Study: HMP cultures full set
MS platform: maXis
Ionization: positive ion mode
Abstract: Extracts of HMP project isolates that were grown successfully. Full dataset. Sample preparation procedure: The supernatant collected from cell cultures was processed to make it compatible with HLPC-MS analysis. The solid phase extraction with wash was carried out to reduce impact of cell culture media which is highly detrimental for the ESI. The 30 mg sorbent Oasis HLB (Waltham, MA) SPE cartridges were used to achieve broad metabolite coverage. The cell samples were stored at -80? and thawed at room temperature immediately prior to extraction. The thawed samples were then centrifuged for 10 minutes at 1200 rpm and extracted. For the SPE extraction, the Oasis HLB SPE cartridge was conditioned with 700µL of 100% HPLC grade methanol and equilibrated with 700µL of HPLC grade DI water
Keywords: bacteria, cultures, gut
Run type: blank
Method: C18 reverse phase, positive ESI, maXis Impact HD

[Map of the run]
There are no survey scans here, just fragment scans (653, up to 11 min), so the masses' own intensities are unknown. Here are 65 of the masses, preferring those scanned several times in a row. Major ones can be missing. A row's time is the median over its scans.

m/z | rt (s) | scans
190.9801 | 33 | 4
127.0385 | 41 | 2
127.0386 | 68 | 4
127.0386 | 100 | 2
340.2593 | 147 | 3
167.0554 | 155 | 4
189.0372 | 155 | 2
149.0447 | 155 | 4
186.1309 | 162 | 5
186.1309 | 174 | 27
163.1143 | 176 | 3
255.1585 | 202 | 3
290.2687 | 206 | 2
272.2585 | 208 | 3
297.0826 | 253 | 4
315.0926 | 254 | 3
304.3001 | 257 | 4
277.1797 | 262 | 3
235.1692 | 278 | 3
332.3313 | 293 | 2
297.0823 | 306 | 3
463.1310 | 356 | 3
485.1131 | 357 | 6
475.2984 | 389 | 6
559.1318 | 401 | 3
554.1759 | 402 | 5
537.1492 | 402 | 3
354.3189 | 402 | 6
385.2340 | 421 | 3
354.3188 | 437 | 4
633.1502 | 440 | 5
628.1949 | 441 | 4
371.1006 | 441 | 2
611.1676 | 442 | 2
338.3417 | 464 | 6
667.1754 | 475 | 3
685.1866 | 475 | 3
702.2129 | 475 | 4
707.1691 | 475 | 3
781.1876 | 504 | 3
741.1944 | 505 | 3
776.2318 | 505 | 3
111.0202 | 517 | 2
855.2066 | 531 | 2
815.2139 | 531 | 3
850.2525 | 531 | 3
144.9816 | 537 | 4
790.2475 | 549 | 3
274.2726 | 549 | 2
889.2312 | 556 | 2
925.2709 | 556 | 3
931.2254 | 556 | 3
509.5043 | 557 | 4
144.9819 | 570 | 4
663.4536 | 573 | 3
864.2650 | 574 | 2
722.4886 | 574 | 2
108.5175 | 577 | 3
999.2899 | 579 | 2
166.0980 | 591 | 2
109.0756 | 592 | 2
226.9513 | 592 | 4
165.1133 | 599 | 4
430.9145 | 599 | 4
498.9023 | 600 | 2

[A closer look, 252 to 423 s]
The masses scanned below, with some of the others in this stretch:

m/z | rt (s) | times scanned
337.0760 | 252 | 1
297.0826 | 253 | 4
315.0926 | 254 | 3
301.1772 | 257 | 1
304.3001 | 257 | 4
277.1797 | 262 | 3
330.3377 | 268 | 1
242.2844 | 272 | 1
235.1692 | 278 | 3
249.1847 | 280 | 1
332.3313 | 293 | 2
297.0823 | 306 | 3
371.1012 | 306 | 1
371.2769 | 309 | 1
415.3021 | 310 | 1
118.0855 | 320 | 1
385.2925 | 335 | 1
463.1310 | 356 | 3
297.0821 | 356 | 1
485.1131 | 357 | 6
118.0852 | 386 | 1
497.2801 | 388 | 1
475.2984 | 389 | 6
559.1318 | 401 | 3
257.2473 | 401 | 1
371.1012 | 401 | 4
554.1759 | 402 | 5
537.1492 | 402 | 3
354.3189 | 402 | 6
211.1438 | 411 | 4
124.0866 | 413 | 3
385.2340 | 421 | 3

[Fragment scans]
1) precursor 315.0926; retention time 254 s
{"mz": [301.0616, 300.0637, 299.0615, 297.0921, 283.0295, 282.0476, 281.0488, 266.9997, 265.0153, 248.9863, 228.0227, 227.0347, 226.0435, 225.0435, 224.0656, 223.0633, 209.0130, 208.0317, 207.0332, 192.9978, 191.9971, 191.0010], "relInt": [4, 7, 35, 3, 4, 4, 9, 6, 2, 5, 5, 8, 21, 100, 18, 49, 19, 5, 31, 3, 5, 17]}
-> Likely siloxane background ion. (p = 0.95)

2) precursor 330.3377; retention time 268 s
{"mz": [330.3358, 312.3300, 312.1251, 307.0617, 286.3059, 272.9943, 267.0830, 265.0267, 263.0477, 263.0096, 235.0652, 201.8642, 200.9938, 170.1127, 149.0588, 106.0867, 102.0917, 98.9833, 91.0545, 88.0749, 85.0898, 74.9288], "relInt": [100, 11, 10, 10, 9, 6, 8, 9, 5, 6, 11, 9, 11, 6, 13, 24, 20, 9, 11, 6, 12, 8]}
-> Ion formula probably C20H44NO2+.

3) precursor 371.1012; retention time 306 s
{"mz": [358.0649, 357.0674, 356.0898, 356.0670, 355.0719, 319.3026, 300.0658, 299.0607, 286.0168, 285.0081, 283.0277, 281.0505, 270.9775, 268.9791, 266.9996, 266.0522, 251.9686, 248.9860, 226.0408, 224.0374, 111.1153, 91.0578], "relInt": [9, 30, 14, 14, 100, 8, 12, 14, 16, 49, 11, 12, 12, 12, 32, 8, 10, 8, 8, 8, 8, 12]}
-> Small ions: 111.1153 C8H15+. No confident formula. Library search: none.

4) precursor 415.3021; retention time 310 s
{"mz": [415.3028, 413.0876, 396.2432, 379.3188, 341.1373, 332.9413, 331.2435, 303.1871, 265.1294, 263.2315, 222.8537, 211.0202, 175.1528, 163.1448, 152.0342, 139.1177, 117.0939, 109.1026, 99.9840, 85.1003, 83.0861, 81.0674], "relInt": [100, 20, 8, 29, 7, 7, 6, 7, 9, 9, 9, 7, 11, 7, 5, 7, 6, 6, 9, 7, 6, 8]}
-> Small ions: 85.1003 C6H13+, 83.0861 C6H11+. No confident formula. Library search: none.

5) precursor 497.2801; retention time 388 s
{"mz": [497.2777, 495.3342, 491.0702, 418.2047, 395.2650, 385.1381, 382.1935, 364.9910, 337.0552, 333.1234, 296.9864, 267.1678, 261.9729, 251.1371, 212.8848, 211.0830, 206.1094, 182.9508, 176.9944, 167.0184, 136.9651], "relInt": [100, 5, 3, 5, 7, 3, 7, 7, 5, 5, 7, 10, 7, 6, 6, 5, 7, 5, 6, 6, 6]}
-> The ion is C28H43NaO4P+. This ion alone may not settle the call.

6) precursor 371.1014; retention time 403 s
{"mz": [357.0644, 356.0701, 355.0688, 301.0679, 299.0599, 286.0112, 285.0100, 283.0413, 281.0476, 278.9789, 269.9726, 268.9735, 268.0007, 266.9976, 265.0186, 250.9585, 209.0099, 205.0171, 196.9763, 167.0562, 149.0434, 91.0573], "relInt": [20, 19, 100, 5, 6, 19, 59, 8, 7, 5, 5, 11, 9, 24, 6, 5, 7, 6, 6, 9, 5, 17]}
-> Likely siloxane background ion. (p = 0.95)

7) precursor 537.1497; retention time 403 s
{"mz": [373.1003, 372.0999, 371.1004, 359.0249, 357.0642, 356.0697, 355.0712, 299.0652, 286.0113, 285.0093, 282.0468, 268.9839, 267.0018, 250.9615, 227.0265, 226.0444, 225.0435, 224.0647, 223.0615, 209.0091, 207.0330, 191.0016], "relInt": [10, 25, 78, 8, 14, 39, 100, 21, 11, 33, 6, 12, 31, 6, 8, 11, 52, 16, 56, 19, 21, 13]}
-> Likely siloxane background ion. (p = 0.95)

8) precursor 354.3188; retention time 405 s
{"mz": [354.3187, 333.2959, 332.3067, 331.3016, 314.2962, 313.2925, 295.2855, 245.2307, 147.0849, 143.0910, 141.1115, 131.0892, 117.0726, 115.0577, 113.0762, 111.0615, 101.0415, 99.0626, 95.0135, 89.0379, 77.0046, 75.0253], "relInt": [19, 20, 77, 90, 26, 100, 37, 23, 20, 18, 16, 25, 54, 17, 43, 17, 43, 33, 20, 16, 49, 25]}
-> Small ions: 95.0135 C5H3O2+, 89.0379 C7H5+. No confident formula. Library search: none.

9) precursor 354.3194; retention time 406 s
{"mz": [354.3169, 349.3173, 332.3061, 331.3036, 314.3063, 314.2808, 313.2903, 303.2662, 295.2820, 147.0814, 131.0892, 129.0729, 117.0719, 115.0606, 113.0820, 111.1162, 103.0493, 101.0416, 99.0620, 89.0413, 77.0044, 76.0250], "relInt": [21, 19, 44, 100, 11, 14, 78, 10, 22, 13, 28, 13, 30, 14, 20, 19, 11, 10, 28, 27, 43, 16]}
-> Small ions: 111.1162 C8H15+, 103.0493 C3H7N2O2+. No confident formula. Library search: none.

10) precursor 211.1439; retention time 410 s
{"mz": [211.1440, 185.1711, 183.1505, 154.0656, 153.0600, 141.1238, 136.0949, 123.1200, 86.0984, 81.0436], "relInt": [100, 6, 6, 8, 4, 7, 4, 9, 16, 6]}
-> Ion C11H19N2O2+, likely [M+H]+ of C11H18N2O2; structure open.

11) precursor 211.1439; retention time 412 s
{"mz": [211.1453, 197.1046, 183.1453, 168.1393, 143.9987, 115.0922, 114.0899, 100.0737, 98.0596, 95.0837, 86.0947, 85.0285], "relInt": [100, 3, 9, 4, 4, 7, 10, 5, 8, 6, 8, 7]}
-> The ion is C11H19N2O2+. This scan alone may not settle the call.

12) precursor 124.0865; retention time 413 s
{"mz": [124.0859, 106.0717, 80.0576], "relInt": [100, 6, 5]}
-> The ion is C6H10N3+. This scan alone may not settle the call.

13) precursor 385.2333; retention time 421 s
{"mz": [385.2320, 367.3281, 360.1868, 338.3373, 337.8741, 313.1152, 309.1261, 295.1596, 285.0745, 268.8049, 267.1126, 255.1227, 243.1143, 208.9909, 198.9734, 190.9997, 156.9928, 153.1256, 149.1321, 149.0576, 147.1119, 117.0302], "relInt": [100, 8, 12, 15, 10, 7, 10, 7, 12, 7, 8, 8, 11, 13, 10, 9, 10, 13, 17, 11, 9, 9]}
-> Ion formula probably C22H34NaO4+. This scan alone may not settle the call.

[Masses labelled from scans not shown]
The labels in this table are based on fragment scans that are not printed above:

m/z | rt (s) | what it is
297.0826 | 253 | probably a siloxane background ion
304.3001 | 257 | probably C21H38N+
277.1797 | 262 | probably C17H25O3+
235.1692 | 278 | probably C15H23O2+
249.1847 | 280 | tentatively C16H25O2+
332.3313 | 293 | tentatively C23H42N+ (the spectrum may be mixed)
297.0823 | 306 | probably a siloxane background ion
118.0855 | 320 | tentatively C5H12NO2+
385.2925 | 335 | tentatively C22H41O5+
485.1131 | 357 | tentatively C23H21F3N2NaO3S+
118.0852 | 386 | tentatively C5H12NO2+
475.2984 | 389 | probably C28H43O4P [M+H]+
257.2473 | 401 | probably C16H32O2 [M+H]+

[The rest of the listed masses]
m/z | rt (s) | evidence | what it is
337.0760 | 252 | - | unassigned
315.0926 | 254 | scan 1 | probably a siloxane background ion
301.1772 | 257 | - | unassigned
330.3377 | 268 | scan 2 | tentatively C20H44NO2+
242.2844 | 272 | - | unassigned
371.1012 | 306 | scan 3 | unassigned
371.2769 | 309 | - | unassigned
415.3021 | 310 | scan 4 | unassigned
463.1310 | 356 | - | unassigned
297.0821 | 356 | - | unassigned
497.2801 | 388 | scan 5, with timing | probably [M+Na]+ of the molecule that gives 475.2984 (C28H43O4P)
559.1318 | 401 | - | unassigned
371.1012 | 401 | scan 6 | probably a siloxane background ion
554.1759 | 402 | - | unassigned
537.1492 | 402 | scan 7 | probably a siloxane background ion
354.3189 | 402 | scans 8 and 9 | unassigned
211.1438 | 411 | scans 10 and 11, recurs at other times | probably C11H18N2O2 [M+H]+ (perhaps background, or a peak's tail)
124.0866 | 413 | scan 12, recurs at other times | probably C6H10N3+ (perhaps background, or a peak's tail)
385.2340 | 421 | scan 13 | tentatively C22H34NaO4+

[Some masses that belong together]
- At 389 s, 2 masses probably come from one molecule, C28H43O4P: 475.2984 [M+H]+ and 497.2801 [M+Na]+.